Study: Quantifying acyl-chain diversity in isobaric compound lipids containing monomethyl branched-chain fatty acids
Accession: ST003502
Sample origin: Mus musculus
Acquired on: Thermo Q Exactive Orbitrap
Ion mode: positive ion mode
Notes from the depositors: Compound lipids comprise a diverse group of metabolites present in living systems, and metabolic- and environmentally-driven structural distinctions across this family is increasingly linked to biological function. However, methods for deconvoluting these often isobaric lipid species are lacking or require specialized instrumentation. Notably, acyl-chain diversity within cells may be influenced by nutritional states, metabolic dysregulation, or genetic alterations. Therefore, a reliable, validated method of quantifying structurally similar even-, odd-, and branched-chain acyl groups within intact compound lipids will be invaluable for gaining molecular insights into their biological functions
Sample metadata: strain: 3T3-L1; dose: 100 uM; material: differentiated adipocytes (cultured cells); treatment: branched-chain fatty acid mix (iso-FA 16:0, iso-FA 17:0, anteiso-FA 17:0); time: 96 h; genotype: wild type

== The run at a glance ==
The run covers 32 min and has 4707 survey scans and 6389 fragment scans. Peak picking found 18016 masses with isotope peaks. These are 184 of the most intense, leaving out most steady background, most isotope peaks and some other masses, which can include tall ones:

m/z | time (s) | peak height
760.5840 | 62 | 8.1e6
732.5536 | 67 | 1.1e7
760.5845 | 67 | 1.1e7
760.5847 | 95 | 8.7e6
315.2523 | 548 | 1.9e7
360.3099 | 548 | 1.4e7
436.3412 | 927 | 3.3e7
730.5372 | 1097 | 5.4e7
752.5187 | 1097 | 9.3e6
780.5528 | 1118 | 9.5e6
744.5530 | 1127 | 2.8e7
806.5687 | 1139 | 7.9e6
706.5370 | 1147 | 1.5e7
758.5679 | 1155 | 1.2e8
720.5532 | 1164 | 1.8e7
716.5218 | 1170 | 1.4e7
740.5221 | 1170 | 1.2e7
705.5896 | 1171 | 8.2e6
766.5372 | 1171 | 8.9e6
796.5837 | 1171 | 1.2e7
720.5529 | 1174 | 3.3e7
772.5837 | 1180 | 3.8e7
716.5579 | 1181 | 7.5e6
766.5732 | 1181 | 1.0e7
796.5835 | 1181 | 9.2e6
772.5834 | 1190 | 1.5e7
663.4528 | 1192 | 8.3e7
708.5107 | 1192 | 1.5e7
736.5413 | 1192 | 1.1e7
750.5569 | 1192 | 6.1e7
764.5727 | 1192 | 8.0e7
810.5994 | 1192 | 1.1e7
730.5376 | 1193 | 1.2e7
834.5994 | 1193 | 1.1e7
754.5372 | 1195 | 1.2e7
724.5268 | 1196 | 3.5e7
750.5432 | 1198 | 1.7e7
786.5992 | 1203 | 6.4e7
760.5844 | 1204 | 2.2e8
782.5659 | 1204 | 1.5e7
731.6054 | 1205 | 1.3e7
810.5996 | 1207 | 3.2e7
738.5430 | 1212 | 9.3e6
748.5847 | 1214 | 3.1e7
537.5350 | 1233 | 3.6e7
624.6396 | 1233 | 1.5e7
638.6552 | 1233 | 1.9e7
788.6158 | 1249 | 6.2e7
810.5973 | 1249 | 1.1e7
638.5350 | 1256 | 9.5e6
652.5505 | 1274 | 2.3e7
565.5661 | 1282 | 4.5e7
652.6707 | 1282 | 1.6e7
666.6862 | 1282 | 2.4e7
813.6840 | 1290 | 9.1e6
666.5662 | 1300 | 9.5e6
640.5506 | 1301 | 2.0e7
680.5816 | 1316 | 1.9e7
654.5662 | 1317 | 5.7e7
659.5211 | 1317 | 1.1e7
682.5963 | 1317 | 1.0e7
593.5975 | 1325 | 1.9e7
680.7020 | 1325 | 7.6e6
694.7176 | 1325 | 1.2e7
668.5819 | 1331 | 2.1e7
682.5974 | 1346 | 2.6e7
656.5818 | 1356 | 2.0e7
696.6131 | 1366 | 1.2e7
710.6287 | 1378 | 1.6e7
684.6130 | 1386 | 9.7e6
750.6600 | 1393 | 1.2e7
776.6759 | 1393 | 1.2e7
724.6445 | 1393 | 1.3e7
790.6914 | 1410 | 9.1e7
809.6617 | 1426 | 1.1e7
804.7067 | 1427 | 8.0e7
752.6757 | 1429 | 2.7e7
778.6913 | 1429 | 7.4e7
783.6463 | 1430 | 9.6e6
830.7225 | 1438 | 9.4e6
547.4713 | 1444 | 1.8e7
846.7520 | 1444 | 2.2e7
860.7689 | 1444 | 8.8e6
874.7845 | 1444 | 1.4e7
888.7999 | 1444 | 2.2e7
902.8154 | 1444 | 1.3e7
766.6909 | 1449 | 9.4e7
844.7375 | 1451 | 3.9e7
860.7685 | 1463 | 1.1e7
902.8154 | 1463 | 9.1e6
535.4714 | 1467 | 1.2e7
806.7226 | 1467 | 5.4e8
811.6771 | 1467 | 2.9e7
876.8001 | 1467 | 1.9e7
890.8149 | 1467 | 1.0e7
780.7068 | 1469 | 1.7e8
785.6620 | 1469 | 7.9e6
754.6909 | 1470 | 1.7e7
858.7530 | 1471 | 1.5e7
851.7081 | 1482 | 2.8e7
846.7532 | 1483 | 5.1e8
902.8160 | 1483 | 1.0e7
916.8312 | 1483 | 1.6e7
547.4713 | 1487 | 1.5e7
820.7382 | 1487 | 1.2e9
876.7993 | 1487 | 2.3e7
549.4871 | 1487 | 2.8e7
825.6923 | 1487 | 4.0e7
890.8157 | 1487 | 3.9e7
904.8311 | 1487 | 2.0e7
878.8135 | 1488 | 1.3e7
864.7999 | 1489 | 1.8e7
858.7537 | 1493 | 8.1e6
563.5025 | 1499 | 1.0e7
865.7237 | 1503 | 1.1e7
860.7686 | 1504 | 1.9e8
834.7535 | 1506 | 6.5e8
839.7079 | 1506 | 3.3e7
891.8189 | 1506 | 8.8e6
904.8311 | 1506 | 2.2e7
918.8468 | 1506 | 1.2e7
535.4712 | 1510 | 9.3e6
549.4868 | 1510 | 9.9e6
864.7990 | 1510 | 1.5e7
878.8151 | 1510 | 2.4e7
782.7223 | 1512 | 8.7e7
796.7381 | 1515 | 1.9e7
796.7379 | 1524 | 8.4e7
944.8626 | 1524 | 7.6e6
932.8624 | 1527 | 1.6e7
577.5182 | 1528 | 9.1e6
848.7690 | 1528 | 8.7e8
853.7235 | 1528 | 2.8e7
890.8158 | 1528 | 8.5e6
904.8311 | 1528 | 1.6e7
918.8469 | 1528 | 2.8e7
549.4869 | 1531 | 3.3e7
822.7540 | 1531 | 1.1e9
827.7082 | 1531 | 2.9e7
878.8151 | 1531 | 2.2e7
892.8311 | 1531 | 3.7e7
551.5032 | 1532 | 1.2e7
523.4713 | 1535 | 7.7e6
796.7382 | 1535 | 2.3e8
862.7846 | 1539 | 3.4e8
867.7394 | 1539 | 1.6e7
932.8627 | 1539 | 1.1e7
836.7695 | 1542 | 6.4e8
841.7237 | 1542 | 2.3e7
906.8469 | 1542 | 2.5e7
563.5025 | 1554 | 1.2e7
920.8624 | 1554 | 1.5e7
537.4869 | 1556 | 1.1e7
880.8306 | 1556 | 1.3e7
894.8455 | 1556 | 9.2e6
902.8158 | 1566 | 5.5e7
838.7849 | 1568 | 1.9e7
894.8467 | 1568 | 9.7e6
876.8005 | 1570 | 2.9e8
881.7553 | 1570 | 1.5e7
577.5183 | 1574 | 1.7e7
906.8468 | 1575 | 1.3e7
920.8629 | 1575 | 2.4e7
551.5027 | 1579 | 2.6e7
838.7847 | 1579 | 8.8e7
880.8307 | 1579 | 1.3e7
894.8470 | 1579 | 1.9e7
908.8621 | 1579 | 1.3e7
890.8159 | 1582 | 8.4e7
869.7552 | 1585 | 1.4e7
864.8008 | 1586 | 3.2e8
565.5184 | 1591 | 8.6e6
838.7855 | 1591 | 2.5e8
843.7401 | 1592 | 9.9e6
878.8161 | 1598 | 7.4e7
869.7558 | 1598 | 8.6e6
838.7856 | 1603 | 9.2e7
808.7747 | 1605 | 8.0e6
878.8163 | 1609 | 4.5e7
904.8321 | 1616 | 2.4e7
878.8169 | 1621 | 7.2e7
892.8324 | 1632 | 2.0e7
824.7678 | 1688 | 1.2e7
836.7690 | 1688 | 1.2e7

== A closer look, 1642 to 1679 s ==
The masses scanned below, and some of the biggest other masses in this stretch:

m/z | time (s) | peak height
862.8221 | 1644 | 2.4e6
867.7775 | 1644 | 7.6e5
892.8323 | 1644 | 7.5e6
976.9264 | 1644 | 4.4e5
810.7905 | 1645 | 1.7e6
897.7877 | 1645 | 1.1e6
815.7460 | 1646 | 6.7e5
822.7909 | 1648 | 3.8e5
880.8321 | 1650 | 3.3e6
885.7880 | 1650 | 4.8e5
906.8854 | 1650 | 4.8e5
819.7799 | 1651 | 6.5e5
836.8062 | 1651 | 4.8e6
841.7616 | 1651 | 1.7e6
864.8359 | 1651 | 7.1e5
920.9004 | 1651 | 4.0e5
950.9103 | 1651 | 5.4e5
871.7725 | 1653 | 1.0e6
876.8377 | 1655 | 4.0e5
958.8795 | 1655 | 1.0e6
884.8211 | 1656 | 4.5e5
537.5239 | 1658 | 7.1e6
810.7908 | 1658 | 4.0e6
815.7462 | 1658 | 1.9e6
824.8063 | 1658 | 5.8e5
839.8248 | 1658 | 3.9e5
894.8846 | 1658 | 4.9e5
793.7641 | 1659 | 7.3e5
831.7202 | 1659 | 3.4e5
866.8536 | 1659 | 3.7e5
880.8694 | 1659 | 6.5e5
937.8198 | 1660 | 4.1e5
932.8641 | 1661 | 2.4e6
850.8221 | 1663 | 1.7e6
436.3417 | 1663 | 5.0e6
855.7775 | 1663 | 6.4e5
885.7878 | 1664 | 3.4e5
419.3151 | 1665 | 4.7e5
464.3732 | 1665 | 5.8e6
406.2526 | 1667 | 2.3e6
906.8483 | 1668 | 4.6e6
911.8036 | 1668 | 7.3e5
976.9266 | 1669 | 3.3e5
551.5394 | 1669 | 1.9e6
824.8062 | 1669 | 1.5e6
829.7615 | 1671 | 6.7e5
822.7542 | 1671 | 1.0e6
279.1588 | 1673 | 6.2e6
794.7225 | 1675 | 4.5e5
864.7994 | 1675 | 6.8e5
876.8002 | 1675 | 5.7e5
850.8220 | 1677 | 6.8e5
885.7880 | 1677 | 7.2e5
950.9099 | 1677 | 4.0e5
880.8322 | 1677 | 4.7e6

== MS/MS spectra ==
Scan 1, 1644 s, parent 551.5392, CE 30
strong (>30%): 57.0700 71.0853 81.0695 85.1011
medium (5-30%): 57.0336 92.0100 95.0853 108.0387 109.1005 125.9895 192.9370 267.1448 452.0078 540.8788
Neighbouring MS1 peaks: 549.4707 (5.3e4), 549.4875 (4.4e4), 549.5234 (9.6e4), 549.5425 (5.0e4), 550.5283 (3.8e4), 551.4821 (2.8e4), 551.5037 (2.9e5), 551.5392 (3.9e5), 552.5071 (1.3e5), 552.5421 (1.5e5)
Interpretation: Formula C36H70O3 ([M+H]+), rings plus double bonds: 2. No structure assigned.
Annotated peaks: m/z 57.0336 C3H5O+; m/z 57.0700 C4H9+; m/z 71.0853 C5H11+; m/z 81.0695 C6H9+; m/z 85.1011 C6H13+; m/z 95.0853 C7H11+; m/z 109.1005 C8H13+

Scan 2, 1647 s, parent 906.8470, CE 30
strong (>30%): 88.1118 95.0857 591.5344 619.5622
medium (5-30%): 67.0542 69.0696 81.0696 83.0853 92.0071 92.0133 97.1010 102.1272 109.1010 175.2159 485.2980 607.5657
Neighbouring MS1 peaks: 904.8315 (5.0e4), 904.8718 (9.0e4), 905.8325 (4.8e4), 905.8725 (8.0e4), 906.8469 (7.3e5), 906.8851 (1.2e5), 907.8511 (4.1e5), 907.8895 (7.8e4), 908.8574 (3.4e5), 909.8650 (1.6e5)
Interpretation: Ion formula C57H112NO6+; adduct and structure open. Estimated probability 0.99.
Annotated peaks: m/z 67.0542 C5H7+; m/z 69.0696 C5H9+; m/z 81.0696 C6H9+; m/z 83.0853 C6H11+; m/z 95.0857 C7H11+; m/z 97.1010 C7H13+; m/z 109.1010 C8H13+; m/z 591.5344 C38H71O4+; m/z 607.5657 C39H75O4+

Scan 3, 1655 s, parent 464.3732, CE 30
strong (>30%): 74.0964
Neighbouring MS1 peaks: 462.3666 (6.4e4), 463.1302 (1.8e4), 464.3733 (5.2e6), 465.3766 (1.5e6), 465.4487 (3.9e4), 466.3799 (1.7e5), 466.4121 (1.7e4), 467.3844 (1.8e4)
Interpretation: Ion formula probably C28H50NO4+. Estimated probability 0.78.
Annotated peaks: m/z 74.0964 C4H12N+

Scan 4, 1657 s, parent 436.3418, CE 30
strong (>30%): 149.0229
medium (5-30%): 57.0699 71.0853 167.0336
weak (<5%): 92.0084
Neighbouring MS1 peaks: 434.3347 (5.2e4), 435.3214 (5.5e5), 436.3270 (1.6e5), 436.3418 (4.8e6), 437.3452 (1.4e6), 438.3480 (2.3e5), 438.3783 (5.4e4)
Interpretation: Likely formula C26H42O4 ([M+NH4]+, ion C26H46NO4+). Estimated probability 0.93. Class: Benzene and substituted derivatives.
Annotated peaks: m/z 57.0699 C4H9+; m/z 71.0853 C5H11+; m/z 149.0229 C8H5O3+; m/z 167.0336 C8H7O4+
Ranked candidates for C26H42O4 [M+NH4]+: Dinonyl phthalate, CCCCCCCCCOC(=O)c1ccccc1C(=O)OCCCCCCCCC: 0.11; Octyl decyl phthalate, CCCCCCCCCCOC(=O)c1ccccc1C(=O)OCCCCCCCC: 0.05; 1-O-heptyl 2-O-undecyl benzene-1,2-dicarboxylate, CCCCCCCCCCCOC(=O)c1ccccc1C(=O)OCCCCCCC: 0.04; bis(2-ethylheptyl) benzene-1,2-dicarboxylate, CCCCCC(CC)COC(=O)c1ccccc1C(=O)OCC(CC)CCCCC: 0.03; not listed: 0.77

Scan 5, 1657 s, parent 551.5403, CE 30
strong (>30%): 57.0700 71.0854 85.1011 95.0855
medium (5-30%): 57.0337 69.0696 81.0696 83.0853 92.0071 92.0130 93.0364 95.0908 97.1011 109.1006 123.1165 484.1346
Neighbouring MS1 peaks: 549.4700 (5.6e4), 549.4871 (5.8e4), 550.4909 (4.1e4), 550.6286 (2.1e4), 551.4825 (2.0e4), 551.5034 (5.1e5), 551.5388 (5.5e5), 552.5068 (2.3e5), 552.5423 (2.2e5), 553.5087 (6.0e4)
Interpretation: Candidate ion formulas, none certain: C36H71O3+ 0.63. The first would be C36H70O3 as [M+H]+. If C36H71O3+: fragments: 123.1165 C9H15+, 109.1006 C8H13+, 97.1011 C7H13+, 95.0855 C7H11+, 85.1011 C6H13+, 83.0853 C6H11+, 81.0696 C6H9+, 71.0854 C5H11+, 69.0696 C5H9+, 57.0700 C4H9+, 57.0337 C3H5O+.

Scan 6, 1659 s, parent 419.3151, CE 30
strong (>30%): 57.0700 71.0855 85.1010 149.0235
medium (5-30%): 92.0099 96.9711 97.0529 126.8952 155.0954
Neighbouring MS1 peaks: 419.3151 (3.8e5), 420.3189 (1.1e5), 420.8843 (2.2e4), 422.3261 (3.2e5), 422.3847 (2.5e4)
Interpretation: Likely formula C26H42O4 ([M+H]+, ion C26H43O4+). Estimated probability 0.97. Class: Benzene and substituted derivatives.
Annotated peaks: m/z 57.0700 C4H9+; m/z 71.0855 C5H11+; m/z 85.1010 C6H13+; m/z 149.0235 C8H5O3+

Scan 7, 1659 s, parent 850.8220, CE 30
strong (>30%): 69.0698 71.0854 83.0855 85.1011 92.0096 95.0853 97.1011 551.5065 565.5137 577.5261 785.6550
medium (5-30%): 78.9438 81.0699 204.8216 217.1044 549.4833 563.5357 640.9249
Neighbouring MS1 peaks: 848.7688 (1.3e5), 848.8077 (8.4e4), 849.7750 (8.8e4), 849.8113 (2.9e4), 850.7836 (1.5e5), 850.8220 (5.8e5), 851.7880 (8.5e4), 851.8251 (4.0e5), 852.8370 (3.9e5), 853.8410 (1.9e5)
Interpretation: Ion formula probably C54H108NO5+.
Annotated peaks: m/z 69.0698 C5H9+; m/z 71.0854 C5H11+; m/z 81.0699 C6H9+; m/z 83.0855 C6H11+; m/z 85.1011 C6H13+; m/z 95.0853 C7H11+; m/z 97.1011 C7H13+

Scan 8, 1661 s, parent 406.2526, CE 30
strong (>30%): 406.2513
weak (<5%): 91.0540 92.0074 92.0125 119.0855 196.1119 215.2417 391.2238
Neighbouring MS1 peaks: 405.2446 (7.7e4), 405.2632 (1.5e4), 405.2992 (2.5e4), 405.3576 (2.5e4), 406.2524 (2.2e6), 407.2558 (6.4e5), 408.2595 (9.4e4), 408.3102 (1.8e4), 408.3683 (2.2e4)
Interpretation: [M+H]+ of C30H31N; best candidate, uncertain: diAMS, CC(C)(c1ccccc1)c1ccc(Nc2ccc(C(C)(C)c3ccccc3)cc2)cc1. Estimated probability 0.68.
Annotated peaks: m/z 91.0540 C7H7+; m/z 119.0855 C9H11+; m/z 196.1119 C14H14N+; m/z 406.2513 C30H32N+ (precursor)
Ranked candidates for C30H31N [M+H]+: diAMS, CC(C)(c1ccccc1)c1ccc(Nc2ccc(C(C)(C)c3ccccc3)cc2)cc1: 0.68; not listed: 0.32

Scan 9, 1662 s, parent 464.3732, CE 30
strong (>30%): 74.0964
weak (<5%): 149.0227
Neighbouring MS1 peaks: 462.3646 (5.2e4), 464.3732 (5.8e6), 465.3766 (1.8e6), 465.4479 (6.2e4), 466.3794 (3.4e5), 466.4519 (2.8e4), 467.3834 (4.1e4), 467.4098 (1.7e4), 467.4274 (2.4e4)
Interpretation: Ion formula probably C28H50NO4+. Estimated probability 0.78.
Annotated peaks: m/z 74.0964 C4H12N+

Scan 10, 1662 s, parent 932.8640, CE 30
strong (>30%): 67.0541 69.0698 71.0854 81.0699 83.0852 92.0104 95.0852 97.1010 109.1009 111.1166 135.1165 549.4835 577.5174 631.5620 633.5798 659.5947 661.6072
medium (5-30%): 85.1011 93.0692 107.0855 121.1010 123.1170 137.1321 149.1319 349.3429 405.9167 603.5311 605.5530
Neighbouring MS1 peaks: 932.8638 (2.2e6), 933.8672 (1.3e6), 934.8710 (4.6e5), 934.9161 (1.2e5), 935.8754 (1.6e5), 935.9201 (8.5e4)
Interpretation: Lipid: TG 56:2 (C59H110O6, [M+NH4]+).
Annotated peaks: m/z 67.0541 C5H7+; m/z 69.0698 C5H9+; m/z 71.0854 C5H11+; m/z 81.0699 C6H9+; m/z 83.0852 C6H11+; m/z 85.1011 C6H13+; m/z 93.0692 C7H9+; m/z 95.0852 C7H11+; m/z 97.1010 C7H13+; m/z 107.0855 C8H11+; m/z 109.1009 C8H13+; m/z 111.1166 C8H15+; m/z 121.1010 C9H13+; m/z 123.1170 C9H15+; m/z 135.1165 C10H15+; m/z 137.1321 C10H17+; m/z 149.1319 C11H17+; m/z 577.5174 C37H69O4+; m/z 633.5798 C41H77O4+; m/z 659.5947 C43H79O4+

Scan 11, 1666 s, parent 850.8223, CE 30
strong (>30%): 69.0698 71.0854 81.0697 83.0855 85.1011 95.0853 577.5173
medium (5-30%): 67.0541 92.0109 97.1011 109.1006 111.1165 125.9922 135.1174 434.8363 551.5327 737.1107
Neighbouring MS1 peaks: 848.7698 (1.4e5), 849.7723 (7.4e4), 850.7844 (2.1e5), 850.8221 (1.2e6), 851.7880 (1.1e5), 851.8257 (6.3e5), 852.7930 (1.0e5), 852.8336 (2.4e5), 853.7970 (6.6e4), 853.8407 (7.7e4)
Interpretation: Likely formula C54H104O5 ([M+NH4]+, ion C54H108NO5+). Estimated probability 0.88.
Annotated peaks: m/z 67.0541 C5H7+; m/z 69.0698 C5H9+; m/z 71.0854 C5H11+; m/z 81.0697 C6H9+; m/z 83.0855 C6H11+; m/z 85.1011 C6H13+; m/z 95.0853 C7H11+; m/z 97.1011 C7H13+; m/z 109.1006 C8H13+; m/z 111.1165 C8H15+; m/z 135.1174 C10H15+

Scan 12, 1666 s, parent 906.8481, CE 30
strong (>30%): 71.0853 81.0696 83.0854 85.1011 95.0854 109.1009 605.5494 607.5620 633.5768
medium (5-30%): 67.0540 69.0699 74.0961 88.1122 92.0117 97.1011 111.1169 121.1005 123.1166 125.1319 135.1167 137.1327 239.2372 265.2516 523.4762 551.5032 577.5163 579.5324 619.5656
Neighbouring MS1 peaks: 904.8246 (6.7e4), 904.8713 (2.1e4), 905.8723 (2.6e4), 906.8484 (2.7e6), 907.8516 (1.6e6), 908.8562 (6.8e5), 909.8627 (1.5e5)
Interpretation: Ion formula C57H112NO6+; adduct and structure open. Estimated probability 1.00. Class: Glycerolipids.
Annotated peaks: m/z 67.0540 C5H7+; m/z 69.0699 C5H9+; m/z 71.0853 C5H11+; m/z 81.0696 C6H9+; m/z 83.0854 C6H11+; m/z 85.1011 C6H13+; m/z 95.0854 C7H11+; m/z 97.1011 C7H13+; m/z 109.1009 C8H13+; m/z 111.1169 C8H15+; m/z 121.1005 C9H13+; m/z 123.1166 C9H15+; m/z 125.1319 C9H17+; m/z 135.1167 C10H15+; m/z 137.1327 C10H17+; m/z 239.2372 C16H31O+; m/z 265.2516 C18H33O+; m/z 551.5032 C35H67O4+; m/z 577.5163 C37H69O4+; m/z 579.5324 C37H71O4+; m/z 605.5494 C39H73O4+; m/z 619.5656 C40H75O4+

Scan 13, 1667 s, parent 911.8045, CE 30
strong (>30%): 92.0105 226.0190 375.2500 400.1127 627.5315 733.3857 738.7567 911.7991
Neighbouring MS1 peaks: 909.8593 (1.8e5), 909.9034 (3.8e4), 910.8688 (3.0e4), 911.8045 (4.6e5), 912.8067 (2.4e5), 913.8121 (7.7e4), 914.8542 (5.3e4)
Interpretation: Ion formula probably C57H108NaO6+.
Annotated peaks: m/z 375.2500 C21H36NaO4+; m/z 627.5315 C39H72NaO4+; m/z 911.7991 C57H108NaO6+ (precursor)

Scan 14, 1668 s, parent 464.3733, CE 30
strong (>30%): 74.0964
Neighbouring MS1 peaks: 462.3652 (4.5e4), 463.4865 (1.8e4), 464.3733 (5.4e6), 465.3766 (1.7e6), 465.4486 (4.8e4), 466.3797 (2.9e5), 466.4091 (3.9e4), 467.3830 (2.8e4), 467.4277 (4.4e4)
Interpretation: Ion formula probably C28H50NO4+. Estimated probability 0.78.
Annotated peaks: m/z 74.0964 C4H12N+

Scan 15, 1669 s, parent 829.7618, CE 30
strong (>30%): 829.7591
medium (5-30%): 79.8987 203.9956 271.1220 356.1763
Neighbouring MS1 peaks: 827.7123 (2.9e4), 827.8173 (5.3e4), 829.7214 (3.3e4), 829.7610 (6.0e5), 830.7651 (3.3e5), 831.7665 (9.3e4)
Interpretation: Ion formula probably C52H102NaO5+. Another ion of the same compound would help confirm this.

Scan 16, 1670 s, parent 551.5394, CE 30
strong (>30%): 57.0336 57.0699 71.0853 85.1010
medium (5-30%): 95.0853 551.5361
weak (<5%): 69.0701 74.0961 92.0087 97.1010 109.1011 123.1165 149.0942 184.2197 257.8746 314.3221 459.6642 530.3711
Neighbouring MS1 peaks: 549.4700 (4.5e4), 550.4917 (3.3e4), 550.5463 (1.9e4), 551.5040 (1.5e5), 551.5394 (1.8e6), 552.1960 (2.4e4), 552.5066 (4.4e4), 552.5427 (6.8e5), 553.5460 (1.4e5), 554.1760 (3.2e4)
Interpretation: Formula only (level 4): C36H70O3, [M+H]+.
Annotated peaks: m/z 57.0336 C3H5O+; m/z 57.0699 C4H9+; m/z 71.0853 C5H11+; m/z 85.1010 C6H13+; m/z 95.0853 C7H11+; m/z 109.1011 C8H13+; m/z 551.5361 C36H71O3+ (precursor)

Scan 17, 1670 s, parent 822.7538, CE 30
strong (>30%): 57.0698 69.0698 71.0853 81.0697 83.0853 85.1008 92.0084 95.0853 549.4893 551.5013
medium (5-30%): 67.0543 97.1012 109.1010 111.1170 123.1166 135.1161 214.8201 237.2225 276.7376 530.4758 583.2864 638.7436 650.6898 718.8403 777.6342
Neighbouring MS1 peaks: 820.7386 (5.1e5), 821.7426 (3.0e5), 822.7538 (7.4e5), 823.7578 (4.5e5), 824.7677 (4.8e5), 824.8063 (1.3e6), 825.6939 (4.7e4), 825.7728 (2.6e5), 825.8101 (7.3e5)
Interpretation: Ion formula C51H100NO6+; adduct and structure open. Estimated probability 1.00.
Annotated peaks: m/z 57.0698 C4H9+; m/z 67.0543 C5H7+; m/z 69.0698 C5H9+; m/z 71.0853 C5H11+; m/z 81.0697 C6H9+; m/z 83.0853 C6H11+; m/z 85.1008 C6H13+; m/z 95.0853 C7H11+; m/z 97.1012 C7H13+; m/z 109.1010 C8H13+; m/z 111.1170 C8H15+; m/z 123.1166 C9H15+; m/z 135.1161 C10H15+; m/z 530.4758 C31H64NO5+; m/z 551.5013 C35H67O4+

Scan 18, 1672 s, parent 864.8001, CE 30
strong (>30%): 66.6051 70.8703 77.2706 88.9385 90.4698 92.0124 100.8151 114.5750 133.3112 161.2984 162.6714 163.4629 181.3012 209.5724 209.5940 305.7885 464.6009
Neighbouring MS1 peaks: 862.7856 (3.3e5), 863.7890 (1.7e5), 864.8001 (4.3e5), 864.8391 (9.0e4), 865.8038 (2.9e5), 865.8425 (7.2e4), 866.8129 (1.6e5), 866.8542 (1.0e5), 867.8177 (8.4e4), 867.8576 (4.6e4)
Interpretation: Ion formula probably C54H106NO6+. Some main peaks are unassigned, so the spectrum may be mixed.

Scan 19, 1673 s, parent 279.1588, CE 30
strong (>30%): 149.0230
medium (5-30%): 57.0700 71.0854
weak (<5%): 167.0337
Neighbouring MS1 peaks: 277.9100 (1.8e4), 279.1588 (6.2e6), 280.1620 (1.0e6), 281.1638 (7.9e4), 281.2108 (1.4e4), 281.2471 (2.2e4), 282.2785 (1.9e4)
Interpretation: [M+H]+ of C16H22O4; best candidate, uncertain: MEHP, CCCCC(CC)COC(=O)c1ccccc1C(=O)O. Estimated probability 0.66. Class: Benzene and substituted derivatives.
Annotated peaks: m/z 57.0700 C4H9+; m/z 71.0854 C5H11+; m/z 149.0230 C8H5O3+
Ranked candidates for C16H22O4 [M+H]+: MEHP, CCCCC(CC)COC(=O)c1ccccc1C(=O)O: 0.66; Octyl hydrogen phthalate, CCCCCCCCOC(=O)c1ccccc1C(=O)O: 0.04; not listed: 0.30

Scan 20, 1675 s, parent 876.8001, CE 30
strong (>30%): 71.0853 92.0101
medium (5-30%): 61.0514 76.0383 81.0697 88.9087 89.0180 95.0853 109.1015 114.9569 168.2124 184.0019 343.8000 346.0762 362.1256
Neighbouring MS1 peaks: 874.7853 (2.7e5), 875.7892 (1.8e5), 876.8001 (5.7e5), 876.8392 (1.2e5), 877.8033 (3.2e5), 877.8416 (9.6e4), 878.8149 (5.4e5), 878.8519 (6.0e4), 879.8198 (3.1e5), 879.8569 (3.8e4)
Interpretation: Ion formula probably C55H106NO6+. Estimated probability 0.79.
Annotated peaks: m/z 71.0853 C5H11+; m/z 76.0383 C2H6NO2+; m/z 81.0697 C6H9+; m/z 95.0853 C7H11+; m/z 109.1015 C8H13+

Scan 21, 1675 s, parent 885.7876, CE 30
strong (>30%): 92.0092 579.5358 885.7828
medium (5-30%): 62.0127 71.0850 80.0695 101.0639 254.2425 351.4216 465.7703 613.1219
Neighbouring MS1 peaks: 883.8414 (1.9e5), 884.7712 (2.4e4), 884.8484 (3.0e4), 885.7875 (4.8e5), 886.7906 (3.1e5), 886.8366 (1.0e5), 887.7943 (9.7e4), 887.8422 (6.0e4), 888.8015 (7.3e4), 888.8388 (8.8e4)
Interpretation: Ion formula probably C57H105O6+. A better scan would help confirm this.

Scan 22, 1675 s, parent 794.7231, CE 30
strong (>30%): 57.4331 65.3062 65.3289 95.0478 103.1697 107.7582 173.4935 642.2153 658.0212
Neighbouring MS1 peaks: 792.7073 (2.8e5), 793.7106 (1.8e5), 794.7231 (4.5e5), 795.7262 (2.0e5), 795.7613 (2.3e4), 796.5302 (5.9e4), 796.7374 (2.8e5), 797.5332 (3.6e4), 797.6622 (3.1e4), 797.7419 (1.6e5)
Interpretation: Ion formula C49H96NO6+; adduct and structure open. A better scan would help confirm this. Some main peaks are unassigned, so the spectrum may be mixed.

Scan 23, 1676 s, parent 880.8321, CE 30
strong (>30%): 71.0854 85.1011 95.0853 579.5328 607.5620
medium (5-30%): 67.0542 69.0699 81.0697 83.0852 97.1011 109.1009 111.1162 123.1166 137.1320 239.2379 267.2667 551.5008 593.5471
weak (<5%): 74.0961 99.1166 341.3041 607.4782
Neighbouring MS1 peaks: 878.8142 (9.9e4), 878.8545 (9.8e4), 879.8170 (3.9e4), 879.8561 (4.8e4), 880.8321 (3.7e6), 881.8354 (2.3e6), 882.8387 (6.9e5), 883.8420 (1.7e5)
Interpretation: Level 3: TG 52:0 | C55H106O6 | [M+NH4]+.
Annotated peaks: m/z 67.0542 C5H7+; m/z 69.0699 C5H9+; m/z 71.0854 C5H11+; m/z 74.0961 C4H12N+; m/z 81.0697 C6H9+; m/z 83.0852 C6H11+; m/z 85.1011 C6H13+; m/z 95.0853 C7H11+; m/z 97.1011 C7H13+; m/z 99.1166 C7H15+; m/z 109.1009 C8H13+; m/z 111.1162 C8H15+; m/z 123.1166 C9H15+; m/z 137.1320 C10H17+; m/z 267.2667 C18H35O+; m/z 551.5008 C35H67O4+; m/z 579.5328 C37H71O4+

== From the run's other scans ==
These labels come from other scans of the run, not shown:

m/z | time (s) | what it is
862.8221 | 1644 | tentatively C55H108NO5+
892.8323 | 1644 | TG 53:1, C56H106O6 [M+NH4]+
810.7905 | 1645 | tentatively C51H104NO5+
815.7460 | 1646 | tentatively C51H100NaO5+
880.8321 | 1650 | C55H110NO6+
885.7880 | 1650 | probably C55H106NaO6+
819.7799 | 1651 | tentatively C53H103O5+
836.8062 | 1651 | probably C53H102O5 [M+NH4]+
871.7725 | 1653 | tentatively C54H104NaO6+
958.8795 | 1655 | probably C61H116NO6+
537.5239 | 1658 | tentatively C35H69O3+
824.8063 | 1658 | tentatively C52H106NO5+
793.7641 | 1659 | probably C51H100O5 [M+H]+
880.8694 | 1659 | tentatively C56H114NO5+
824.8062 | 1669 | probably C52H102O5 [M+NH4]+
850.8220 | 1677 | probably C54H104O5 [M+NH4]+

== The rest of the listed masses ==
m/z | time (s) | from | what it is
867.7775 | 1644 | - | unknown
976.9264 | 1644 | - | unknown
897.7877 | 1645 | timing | probably [M+Na]+ of the molecule that gives 892.8323 (TG 53:1)
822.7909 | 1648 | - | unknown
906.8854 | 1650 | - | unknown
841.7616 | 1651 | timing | probably [M+Na]+ of the molecule that gives 836.8062 (C53H102O5)
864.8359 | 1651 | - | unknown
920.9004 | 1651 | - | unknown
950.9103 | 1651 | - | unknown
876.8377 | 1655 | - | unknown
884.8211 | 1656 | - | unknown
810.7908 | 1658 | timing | probably [M+NH4]+ of the molecule that gives 793.7641 (C51H100O5)
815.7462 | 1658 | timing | probably [M+Na]+ of the molecule that gives 793.7641 (C51H100O5)
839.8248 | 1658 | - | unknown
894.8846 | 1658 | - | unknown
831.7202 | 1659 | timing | probably [M+K]+ of the molecule that gives 793.7641 (C51H100O5)
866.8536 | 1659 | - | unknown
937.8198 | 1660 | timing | probably [M+Na]+ of the molecule that gives 932.8641 (TG 56:2)
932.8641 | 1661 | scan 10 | TG 56:2, C59H110O6 [M+NH4]+
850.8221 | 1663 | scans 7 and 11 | probably C54H104O5 [M+NH4]+
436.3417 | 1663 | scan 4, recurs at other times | probably C26H42O4 [M+NH4]+ (perhaps background, or a peak's tail)
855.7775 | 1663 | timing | probably [M+Na]+ of the molecule that gives 850.8221 (C54H104O5)
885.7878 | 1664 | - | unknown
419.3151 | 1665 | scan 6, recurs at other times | probably C26H42O4 [M+H]+ (perhaps background, or a peak's tail)
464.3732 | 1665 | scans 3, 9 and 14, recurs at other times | tentatively C28H50NO4+ (perhaps background, or a peak's tail)
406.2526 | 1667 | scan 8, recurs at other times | tentatively diAMS, C30H31N [M+H]+, usually a lab contaminant (perhaps background, or a peak's tail)
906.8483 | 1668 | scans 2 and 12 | C57H112NO6+
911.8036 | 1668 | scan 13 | tentatively C57H108NaO6+
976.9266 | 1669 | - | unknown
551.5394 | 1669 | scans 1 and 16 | probably C36H70O3 [M+H]+
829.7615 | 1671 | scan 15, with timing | probably [M+Na]+ of the molecule that gives 824.8062 (C52H102O5)
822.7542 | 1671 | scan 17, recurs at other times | C51H100NO6+ (perhaps background, or a peak's tail)
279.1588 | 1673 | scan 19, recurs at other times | tentatively MEHP, C16H22O4 [M+H]+, usually a lab contaminant (perhaps background, or a peak's tail)
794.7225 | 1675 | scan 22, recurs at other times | probably C49H96NO6+ (the spectrum may be mixed) (perhaps background, or a peak's tail)
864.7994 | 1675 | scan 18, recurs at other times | tentatively C54H106NO6+ (the spectrum may be mixed) (perhaps background, or a peak's tail)
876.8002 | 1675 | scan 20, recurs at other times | tentatively C55H106NO6+ (perhaps background, or a peak's tail)
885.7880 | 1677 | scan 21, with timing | tentatively C57H105O6+, though it may just be [M+Na]+ of the molecule that gives 880.8322 (TG 52:0)
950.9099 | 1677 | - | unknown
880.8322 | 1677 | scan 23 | TG 52:0, C55H106O6 [M+NH4]+

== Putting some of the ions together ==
- At 1644 s, 2 masses probably come from one molecule, TG 53:1 (C56H106O6): 892.8323 [M+NH4]+ and 897.7877 [M+Na]+.
- At 1651 s, 2 masses probably come from one molecule, C53H102O5: 836.8062 [M+NH4]+ and 841.7616 [M+Na]+.
- At 1659 s, 4 masses probably come from one molecule, C51H100O5: 793.7641 [M+H]+, 815.7462 [M+Na]+, 810.7908 [M+NH4]+ and 831.7202 [M+K]+.
- At 1661 s, 2 masses probably come from one molecule, TG 56:2 (C59H110O6): 932.8641 [M+NH4]+ and 937.8198 [M+Na]+.
- At 1663 s, 2 masses probably come from one molecule, C54H104O5: 850.8221 [M+NH4]+ and 855.7775 [M+Na]+.
- At 1669 s, 2 masses probably come from one molecule, C52H102O5: 824.8062 [M+NH4]+ and 829.7615 [M+Na]+.